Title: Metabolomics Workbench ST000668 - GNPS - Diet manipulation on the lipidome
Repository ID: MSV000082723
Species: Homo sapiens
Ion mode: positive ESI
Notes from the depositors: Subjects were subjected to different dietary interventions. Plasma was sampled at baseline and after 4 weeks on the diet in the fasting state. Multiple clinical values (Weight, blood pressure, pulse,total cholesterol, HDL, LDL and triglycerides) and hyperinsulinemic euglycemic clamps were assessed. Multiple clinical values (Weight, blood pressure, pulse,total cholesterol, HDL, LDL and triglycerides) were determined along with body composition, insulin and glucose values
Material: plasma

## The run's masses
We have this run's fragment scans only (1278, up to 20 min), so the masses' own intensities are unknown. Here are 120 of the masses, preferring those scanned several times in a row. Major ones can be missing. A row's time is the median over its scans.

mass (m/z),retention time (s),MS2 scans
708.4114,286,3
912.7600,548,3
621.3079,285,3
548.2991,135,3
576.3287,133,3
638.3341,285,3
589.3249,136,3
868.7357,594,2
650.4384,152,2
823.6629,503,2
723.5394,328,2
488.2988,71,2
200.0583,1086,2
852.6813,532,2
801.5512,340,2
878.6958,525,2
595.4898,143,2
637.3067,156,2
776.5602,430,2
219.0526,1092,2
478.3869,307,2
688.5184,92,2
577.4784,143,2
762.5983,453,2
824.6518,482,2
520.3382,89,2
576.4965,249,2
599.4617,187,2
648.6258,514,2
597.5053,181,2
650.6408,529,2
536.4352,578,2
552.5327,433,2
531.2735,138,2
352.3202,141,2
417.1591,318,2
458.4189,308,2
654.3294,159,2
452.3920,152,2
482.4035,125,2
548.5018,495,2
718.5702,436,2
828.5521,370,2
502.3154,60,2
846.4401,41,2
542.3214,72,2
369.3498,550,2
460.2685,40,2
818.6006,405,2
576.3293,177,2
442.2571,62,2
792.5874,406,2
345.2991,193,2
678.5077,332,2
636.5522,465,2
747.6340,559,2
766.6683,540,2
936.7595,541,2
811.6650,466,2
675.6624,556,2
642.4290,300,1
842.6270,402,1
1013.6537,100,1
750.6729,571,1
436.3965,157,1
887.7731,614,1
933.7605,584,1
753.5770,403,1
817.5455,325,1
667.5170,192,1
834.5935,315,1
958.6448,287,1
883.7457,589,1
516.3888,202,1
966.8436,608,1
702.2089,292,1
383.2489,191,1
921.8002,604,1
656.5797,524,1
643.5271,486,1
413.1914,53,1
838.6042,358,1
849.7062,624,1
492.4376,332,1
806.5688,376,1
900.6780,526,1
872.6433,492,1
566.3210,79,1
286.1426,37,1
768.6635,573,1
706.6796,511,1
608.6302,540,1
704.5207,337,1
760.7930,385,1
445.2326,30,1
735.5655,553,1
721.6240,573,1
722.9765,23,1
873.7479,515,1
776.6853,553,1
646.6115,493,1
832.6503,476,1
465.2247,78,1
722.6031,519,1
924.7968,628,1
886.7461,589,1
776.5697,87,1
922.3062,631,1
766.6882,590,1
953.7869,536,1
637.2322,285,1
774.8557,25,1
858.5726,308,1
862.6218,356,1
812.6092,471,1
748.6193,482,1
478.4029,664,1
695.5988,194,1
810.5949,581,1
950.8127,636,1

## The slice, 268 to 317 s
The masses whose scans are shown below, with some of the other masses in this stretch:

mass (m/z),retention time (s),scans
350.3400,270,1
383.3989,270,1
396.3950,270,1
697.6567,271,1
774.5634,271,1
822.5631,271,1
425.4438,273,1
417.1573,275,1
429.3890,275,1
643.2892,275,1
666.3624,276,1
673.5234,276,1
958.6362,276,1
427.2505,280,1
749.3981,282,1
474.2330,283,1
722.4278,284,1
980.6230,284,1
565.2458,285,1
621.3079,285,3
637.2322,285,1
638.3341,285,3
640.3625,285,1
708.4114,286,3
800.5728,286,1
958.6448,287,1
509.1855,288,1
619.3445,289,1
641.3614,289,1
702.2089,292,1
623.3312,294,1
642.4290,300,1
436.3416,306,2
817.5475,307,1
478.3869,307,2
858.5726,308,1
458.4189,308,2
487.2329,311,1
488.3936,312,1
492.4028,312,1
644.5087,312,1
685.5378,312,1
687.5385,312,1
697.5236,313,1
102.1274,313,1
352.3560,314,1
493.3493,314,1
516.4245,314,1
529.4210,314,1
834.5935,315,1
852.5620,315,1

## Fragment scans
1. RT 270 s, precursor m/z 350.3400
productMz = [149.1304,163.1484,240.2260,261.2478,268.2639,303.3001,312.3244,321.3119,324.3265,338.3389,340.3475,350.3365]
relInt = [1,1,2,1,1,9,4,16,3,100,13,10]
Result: Tentative composition C23H44NO+. Estimated probability 0.64.

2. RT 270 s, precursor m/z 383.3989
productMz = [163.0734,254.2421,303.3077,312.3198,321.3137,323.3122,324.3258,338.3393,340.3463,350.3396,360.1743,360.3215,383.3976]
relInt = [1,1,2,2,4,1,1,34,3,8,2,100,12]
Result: Tentative composition C24H51N2O+. This scan alone may not settle the call. Some main peaks are unassigned, so the spectrum may be mixed.

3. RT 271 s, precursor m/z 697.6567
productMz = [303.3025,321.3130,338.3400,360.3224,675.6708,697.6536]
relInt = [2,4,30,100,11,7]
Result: The ion is C44H86N2NaO2+. Estimated probability 0.94.
Assigned peaks:
- 338.3400: C22H44NO+
- 360.3224: C22H43NNaO+
- 697.6536: C44H86N2NaO2+ (precursor)

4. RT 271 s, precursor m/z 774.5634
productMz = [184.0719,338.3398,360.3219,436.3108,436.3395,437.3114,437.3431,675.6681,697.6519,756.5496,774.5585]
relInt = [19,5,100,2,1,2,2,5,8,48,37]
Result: A weak lead: PC 34:2;O, C42H80NO9P, [M+H]+. This scan alone may not settle the call. Estimated probability 0.68.
Assigned peaks:
- 184.0719: C5H15NO4P+
- 338.3398: C22H44NO+
- 756.5496: C42H79NO8P+ (loss of H2O)
- 774.5585: C42H81NO9P+ (precursor)

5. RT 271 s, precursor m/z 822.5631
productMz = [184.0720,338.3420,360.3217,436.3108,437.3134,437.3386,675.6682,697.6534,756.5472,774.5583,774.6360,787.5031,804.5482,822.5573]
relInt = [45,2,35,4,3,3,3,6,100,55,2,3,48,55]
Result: Probably PC 38:6;O, C46H80NO9P, as [M+H]+. Estimated probability 0.84.
Assigned peaks:
- 184.0720: C5H15NO4P+
- 756.5472: C42H79NO8P+ (loss of C4H2O)
- 804.5482: C46H79NO8P+ (loss of H2O)
- 822.5573: C46H81NO9P+ (precursor)

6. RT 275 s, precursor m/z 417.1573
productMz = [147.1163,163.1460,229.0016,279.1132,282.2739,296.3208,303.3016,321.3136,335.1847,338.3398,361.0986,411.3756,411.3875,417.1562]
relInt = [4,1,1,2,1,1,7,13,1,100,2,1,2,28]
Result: The ion is C19H31O6P2+. This scan alone may not settle the call. Some main peaks are unassigned, so the spectrum may be mixed.

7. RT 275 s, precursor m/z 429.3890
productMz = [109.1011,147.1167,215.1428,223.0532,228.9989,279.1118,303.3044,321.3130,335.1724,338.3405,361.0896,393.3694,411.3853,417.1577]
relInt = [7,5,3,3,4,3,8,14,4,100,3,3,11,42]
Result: Low-mass fragments fit 147.1167 C11H15+, 109.1011 C8H13+. Formula: undetermined. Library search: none.

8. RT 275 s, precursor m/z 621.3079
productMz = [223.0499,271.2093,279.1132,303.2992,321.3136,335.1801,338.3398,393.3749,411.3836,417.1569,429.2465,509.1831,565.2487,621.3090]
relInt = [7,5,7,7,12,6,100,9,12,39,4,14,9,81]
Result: Tentative composition C33H51O7P2+. This spectrum alone may not be enough to confirm it.

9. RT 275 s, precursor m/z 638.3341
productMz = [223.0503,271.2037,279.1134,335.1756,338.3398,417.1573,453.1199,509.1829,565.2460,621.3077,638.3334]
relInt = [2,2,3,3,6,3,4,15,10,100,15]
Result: Tentative composition C33H54NO7P2+. Estimated probability 0.59.
Ranked candidates for C33H50O7P2 [M+NH4]+:
- CC(C)(C)c1ccc(OP2OCC3(CO2)COP(=O)(Oc2ccc(C(C)(C)C)cc2C(C)(C)C)OC3)c(C(C)(C)C)c1, p=39%
- other, p=61%
Assigned peaks:
- 338.3398: C22H44NO+
- 509.1829: C25H35O7P2+
- 565.2460: C29H43O7P2+ (loss of C4H11N)
- 621.3077: C33H51O7P2+ (loss of NH3)
- 638.3334: C33H54NO7P2+ (precursor)

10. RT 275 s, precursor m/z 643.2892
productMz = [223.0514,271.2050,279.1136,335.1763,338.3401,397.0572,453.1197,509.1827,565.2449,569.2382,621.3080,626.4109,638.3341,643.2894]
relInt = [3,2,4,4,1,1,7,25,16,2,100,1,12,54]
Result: C33H50NaO7P2+; most likely C33H50O7P2 as [M+Na]+. No structure assigned. Some main peaks are unassigned, so the spectrum may be mixed.

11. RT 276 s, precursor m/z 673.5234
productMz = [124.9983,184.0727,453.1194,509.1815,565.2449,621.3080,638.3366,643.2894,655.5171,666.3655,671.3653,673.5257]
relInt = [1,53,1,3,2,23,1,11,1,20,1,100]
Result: SM 32:2;O2, C37H73N2O6P, [M+H]+; sphingomyelin by its class-specific fragments.
Assigned peaks:
- 184.0727: C5H15NO4P+
- 673.5257: C37H74N2O6P+ (precursor)

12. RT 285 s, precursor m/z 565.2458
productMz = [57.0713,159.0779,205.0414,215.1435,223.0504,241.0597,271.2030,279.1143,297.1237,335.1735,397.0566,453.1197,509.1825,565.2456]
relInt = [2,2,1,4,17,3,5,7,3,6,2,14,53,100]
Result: Tentative composition C29H43O7P2+. Estimated probability 0.58.
Assigned peaks:
- 215.1435: C15H19O+
- 223.0504: C11H12O3P+
- 271.2030: C19H27O+
- 297.1237: C15H22O4P+
- 335.1735: C12H33O6P2+
- 397.0566: C17H19O7P2+
- 453.1197: C21H27O7P2+
- 509.1825: C25H35O7P2+ (loss of C4H8)
- 565.2456: C29H43O7P2+ (precursor)

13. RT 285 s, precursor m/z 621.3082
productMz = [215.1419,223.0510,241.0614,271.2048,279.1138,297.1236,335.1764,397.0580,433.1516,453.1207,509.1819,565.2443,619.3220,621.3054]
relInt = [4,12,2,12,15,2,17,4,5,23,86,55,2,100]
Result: C33H51O7P2+; most likely C33H50O7P2 as [M+H]+. No structure assigned. Estimated probability 0.94.
Assigned peaks:
- 215.1419: C15H19O+
- 223.0510: C11H12O3P+
- 271.2048: C19H27O+
- 279.1138: C15H20O3P+
- 397.0580: C17H19O7P2+
- 433.1516: C19H31O7P2+
- 453.1207: C21H27O7P2+
- 509.1819: C25H35O7P2+
- 565.2443: C29H43O7P2+ (loss of C4H8)
- 621.3054: C33H51O7P2+ (precursor)

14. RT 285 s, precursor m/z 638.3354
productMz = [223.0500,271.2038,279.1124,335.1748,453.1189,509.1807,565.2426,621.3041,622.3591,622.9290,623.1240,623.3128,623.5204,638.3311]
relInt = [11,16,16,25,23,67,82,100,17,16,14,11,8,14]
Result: Comes out with scan 13, and the two masses fit one molecule, C33H50O7P2, as [M+H]+ there and [M+NH4]+ here. So this ion is probably C33H54NO7P2+.
Ranked candidates for C33H50O7P2 [M+NH4]+:
- CC(C)(C)c1ccc(OP2OCC3(CO2)COP(=O)(Oc2ccc(C(C)(C)C)cc2C(C)(C)C)OC3)c(C(C)(C)C)c1, p=39%
- other, p=61%
Assigned peaks:
- 271.2038: C19H27O+
- 453.1189: C21H27O7P2+
- 509.1807: C25H35O7P2+
- 565.2426: C29H43O7P2+ (loss of C4H11N)
- 623.3128: C32H51NO7P2+•
- 638.3311: C33H54NO7P2+ (precursor)

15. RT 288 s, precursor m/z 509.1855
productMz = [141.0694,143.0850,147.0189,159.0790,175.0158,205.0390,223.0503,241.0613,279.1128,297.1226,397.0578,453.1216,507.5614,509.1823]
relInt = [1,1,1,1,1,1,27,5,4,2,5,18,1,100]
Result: Likely metal adduct ion. Estimated probability 0.66.

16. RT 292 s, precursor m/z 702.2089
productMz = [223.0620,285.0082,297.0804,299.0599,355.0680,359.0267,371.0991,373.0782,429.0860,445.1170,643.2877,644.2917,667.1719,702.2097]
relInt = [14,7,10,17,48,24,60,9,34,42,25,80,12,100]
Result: Likely siloxane background ion. Estimated probability 0.95.

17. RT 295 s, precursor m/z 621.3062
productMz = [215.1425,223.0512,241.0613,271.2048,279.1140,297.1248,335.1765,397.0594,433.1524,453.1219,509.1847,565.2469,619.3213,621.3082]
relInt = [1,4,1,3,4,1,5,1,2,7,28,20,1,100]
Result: C33H51O7P2+; most likely C33H50O7P2 as [M+H]+. No structure assigned. Estimated probability 0.93. Likely class: Benzene and substituted derivatives.
Assigned peaks:
- 215.1425: C15H19O+
- 223.0512: C11H12O3P+
- 271.2048: C19H27O+
- 279.1140: C15H20O3P+
- 397.0594: C17H19O7P2+
- 433.1524: C19H31O7P2+
- 453.1219: C21H27O7P2+
- 509.1847: C25H35O7P2+
- 565.2469: C29H43O7P2+ (loss of C4H8)
- 621.3082: C33H51O7P2+ (precursor)

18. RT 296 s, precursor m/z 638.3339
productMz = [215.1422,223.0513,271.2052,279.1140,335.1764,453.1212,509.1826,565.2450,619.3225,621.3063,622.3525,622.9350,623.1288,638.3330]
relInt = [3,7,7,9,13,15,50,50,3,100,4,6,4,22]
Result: Comes out with scan 13, and the two masses fit one molecule, C33H50O7P2, as [M+H]+ there and [M+NH4]+ here. The ion is then C33H54NO7P2+.
Ranked candidates for C33H50O7P2 [M+NH4]+:
- CC(C)(C)c1ccc(OP2OCC3(CO2)COP(=O)(Oc2ccc(C(C)(C)C)cc2C(C)(C)C)OC3)c(C(C)(C)C)c1, p=39%
- other, p=61%
Assigned peaks:
- 223.0513: C11H12O3P+
- 271.2052: C19H27O+
- 279.1140: C15H20O3P+
- 453.1212: C21H27O7P2+
- 509.1826: C25H35O7P2+
- 565.2450: C29H43O7P2+ (loss of C4H11N)
- 621.3063: C33H51O7P2+ (loss of NH3)
- 638.3330: C33H54NO7P2+ (precursor)

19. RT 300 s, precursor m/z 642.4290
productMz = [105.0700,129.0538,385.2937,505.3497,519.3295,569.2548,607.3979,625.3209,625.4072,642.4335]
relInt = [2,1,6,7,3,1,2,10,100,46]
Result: Tentative composition C38H60NO7+. Estimated probability 0.51.
Ranked candidates for C38H56O7 [M+NH4]+:
- CCCCCCCCCCCCCCCC(=O)OCC(O)C1OC(c2ccc(C)cc2)OC2COC(c3ccc(C)cc3)OC21 (in silico), p=10%
- other, p=90%
Assigned peaks:
- 385.2937: C22H41O5+
- 505.3497: C30H49O6+
- 625.4072: C38H57O7+ (loss of NH3)
- 642.4335: C38H60NO7+ (precursor)

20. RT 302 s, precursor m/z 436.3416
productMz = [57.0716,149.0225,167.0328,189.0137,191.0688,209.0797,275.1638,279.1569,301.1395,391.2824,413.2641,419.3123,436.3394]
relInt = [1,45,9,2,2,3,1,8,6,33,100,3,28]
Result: The ion is C26H46NO4+. This scan alone may not settle the call.

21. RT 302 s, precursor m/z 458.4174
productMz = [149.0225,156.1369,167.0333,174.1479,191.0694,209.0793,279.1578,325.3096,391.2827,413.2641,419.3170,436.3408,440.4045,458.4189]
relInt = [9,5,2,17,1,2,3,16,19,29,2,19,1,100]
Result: Tentative composition C27H56NO4+.

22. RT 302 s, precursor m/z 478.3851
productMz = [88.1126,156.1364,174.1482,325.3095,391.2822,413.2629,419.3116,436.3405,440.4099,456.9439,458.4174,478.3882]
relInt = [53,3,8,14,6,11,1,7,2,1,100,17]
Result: Tentative composition C29H52NO4+. This scan alone may not settle the call. Some main peaks are unassigned, so the spectrum may be mixed.

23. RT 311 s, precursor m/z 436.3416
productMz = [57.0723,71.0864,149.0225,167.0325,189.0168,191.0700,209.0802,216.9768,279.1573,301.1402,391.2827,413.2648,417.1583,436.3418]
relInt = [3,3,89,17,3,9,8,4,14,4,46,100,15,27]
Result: The ion is C26H46NO4+. May be an in-source fragment. Estimated probability 0.94.
Assigned peaks:
- 149.0225: C8H5O3+
- 167.0325: C8H7O4+
- 191.0700: C11H11O3+
- 209.0802: C11H13O4+
- 279.1573: C16H23O4+
- 391.2827: C24H39O4+ (loss of C2H7N)
- 436.3418: C26H46NO4+ (precursor)

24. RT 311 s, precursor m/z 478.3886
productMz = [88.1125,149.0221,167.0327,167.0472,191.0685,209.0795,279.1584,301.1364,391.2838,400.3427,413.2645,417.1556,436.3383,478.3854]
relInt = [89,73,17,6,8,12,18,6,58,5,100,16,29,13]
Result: Tentative composition C29H52NO4+. May be an in-source fragment. Estimated probability 0.89.
Assigned peaks:
- 88.1125: C5H14N+
- 149.0221: C8H5O3+
- 167.0327: C8H7O4+
- 191.0685: C11H11O3+
- 209.0795: C11H13O4+
- 279.1584: C16H23O4+
- 391.2838: C24H39O4+ (loss of C5H13N)
- 400.3427: C23H46NO4+ (loss of C6H6)
- 436.3383: C26H46NO4+ (loss of C3H6)
- 478.3854: C29H52NO4+ (precursor)

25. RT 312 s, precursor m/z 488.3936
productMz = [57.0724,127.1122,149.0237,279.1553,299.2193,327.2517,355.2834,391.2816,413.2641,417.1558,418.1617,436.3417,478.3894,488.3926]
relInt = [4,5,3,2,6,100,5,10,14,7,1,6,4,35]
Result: Tentative composition C27H54NO6+.
Assigned peaks:
- 127.1122: C8H15O+
- 299.2193: C17H31O4+
- 327.2517: C19H35O4+
- 355.2834: C21H39O4+
- 436.3417: C26H46NO4+
- 488.3926: C27H54NO6+ (precursor)

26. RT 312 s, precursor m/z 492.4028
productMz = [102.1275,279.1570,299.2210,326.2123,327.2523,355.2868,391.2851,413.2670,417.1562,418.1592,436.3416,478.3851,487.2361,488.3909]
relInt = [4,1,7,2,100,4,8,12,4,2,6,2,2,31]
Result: Tentative composition C30H54NO4+. Estimated probability 0.55.
Assigned peaks:
- 299.2210: C17H31O4+
- 327.2523: C19H35O4+
- 391.2851: C24H39O4+
- 436.3416: C26H46NO4+ (loss of C4H8)

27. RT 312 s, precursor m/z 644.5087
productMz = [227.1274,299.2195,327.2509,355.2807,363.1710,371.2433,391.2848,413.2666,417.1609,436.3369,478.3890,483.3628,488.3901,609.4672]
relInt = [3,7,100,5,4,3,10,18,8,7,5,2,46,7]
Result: The ion is C36H70NO8+. Estimated probability 0.92.
Assigned peaks:
- 299.2195: C17H31O4+
- 327.2509: C19H35O4+
- 488.3901: C27H54NO6+
- 609.4672: C36H65O7+ (loss of H2O + NH3)

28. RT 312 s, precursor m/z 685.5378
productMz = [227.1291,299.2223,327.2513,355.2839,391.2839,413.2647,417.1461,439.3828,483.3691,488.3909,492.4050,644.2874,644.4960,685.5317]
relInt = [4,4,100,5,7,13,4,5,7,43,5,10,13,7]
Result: Tentative composition C38H73N2O8+. This ion alone may not settle the call. Estimated probability 0.80.
Assigned peaks:
- 327.2513: C19H35O4+
- 355.2839: C21H39O4+
- 413.2647: C21H37N2O6+
- 483.3691: C28H51O6+
- 488.3909: C27H54NO6+
- 492.4050: C30H54NO4+
- 685.5317: C38H73N2O8+ (precursor)

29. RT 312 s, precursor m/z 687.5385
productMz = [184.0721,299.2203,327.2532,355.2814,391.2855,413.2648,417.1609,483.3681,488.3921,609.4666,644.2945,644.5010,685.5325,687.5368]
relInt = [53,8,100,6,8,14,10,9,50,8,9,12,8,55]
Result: Lipid: SM 33:2;O2 (C38H75N2O6P, [M+H]+). Sum composition; the individual chains are not resolved.
Assigned peaks:
- 184.0721: C5H15NO4P+
- 609.4666: C36H66O5P+
- 644.5010: C36H71NO6P+ (loss of C2H5N)

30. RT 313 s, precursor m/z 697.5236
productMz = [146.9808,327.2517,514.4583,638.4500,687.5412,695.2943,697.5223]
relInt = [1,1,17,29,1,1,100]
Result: [M+Na]+ of SM 32:1;O2, C37H75N2O6P. Estimated probability 0.95.
Assigned peaks:
- 638.4500: C34H66NNaO6P+ (loss of C3H9N)
- 697.5223: C37H75N2NaO6P+ (precursor)

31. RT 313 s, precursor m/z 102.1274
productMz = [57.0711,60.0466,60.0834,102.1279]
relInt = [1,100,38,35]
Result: Tentative composition C6H16N+. Some main peaks are unassigned, so the spectrum may be mixed.

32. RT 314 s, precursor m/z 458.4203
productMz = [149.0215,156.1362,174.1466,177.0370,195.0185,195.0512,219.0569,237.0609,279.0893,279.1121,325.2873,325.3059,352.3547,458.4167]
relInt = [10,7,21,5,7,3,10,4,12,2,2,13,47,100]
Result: Tentative composition C27H56NO4+. This scan alone may not settle the call.

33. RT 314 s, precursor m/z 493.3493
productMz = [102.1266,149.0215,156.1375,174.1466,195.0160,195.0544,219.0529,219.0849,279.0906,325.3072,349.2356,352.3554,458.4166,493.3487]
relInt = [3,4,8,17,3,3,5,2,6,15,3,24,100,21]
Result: The ion is C27H50NaO6+. This ion alone may not settle the call. Some main peaks are unassigned, so the spectrum may be mixed.

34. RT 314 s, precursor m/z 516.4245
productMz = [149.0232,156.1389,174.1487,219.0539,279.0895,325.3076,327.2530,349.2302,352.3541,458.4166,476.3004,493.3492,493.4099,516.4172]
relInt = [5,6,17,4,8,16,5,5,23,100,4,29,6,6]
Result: Ranked ion formulas (unconfirmed): C29H58NO6+, score 0.72. Assuming C29H58NO6+: assigned product ions: 458.4166 C27H56NO4+, 352.3541 C23H46NO+, 327.2530 C19H35O4+, 325.3076 C21H41O2+, 174.1487 C9H20NO2+, 156.1389 C9H18NO+, 149.0232 C8H5O3+. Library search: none.

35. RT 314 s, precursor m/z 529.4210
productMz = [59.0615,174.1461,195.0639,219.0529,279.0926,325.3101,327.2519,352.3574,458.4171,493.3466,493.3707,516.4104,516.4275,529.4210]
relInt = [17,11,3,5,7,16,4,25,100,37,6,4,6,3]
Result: Tentative composition C29H57N2O6+. This ion alone may not settle the call. Estimated probability 0.81.
Assigned peaks:
- 325.3101: C21H41O2+
- 352.3574: C23H46NO+
- 458.4171: C27H56NO4+ (loss of C2HNO2)
- 529.4210: C29H57N2O6+ (precursor)

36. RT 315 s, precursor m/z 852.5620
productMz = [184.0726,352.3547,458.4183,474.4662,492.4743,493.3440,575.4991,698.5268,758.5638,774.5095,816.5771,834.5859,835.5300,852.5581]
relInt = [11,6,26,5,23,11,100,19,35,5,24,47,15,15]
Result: Tentative composition C43H83NO13P+. Estimated probability 0.87. Likely class: Glycerophospholipids.
Assigned peaks:
- 184.0726: C5H15NO4P+
- 352.3547: C23H46NO+
- 458.4183: C27H56NO4+
- 474.4662: C32H60NO+
- 492.4743: C32H62NO2+
- 575.4991: C37H67O4+
- 698.5268: C36H77NO9P+
- 774.5095: C37H77NO13P+ (loss of C6H6)
- 835.5300: C43H80O13P+ (loss of NH3)
- 852.5581: C43H83NO13P+ (precursor)

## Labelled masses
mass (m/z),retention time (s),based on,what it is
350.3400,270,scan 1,tentatively C23H44NO+
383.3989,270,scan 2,tentatively C24H51N2O+ (the spectrum may be mixed)
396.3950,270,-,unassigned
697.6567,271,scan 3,C44H86N2NaO2+
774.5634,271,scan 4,"tentatively PC 34:2;O, C42H80NO9P [M+H]+"
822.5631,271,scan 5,"likely PC 38:6;O, C46H80NO9P [M+H]+"
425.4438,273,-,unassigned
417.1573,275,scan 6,probably C19H31O6P2+ (the spectrum may be mixed)
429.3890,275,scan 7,unassigned
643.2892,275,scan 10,probably C33H50O7P2 [M+Na]+ (the spectrum may be mixed)
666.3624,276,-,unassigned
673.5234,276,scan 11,"SM 32:2;O2, C37H73N2O6P [M+H]+"
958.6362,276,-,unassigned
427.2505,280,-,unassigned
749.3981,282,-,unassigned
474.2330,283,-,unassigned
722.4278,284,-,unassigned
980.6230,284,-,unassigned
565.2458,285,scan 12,tentatively C29H43O7P2+
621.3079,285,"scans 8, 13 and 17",probably C33H50O7P2 [M+H]+
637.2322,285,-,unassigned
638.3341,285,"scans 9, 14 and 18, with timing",probably [M+NH4]+ of the molecule that gives 621.3079 (C33H50O7P2)
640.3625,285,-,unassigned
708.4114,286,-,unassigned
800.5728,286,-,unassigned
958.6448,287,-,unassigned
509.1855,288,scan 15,probably a metal adduct ion
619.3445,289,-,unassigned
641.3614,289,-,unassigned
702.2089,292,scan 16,probably a siloxane background ion
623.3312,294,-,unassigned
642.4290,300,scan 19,tentatively C38H60NO7+
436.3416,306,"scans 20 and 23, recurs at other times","probably C26H46NO4+ (perhaps background, or a peak's tail)"
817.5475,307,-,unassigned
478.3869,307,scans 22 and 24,tentatively C29H52NO4+ (the spectrum may be mixed)
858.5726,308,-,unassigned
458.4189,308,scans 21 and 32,tentatively C27H56NO4+
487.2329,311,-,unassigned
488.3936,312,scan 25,tentatively C27H54NO6+
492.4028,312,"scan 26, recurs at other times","tentatively C30H54NO4+ (perhaps background, or a peak's tail)"
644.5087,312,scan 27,C36H70NO8+
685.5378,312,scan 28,tentatively C38H73N2O8+
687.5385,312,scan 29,"SM 33:2;O2, C38H75N2O6P [M+H]+"
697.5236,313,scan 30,"SM 32:1;O2, C37H75N2O6P [M+Na]+"
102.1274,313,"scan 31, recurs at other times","tentatively C6H16N+ (the spectrum may be mixed) (perhaps background, or a peak's tail)"
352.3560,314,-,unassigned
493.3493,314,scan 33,probably C27H50NaO6+ (the spectrum may be mixed)
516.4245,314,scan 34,unassigned
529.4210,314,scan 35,tentatively C29H57N2O6+
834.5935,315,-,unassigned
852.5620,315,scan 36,tentatively C43H83NO13P+

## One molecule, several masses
- At 285 s, 2 masses probably come from one molecule, C33H50O7P2: 621.3079 [M+H]+ and 638.3341 [M+NH4]+.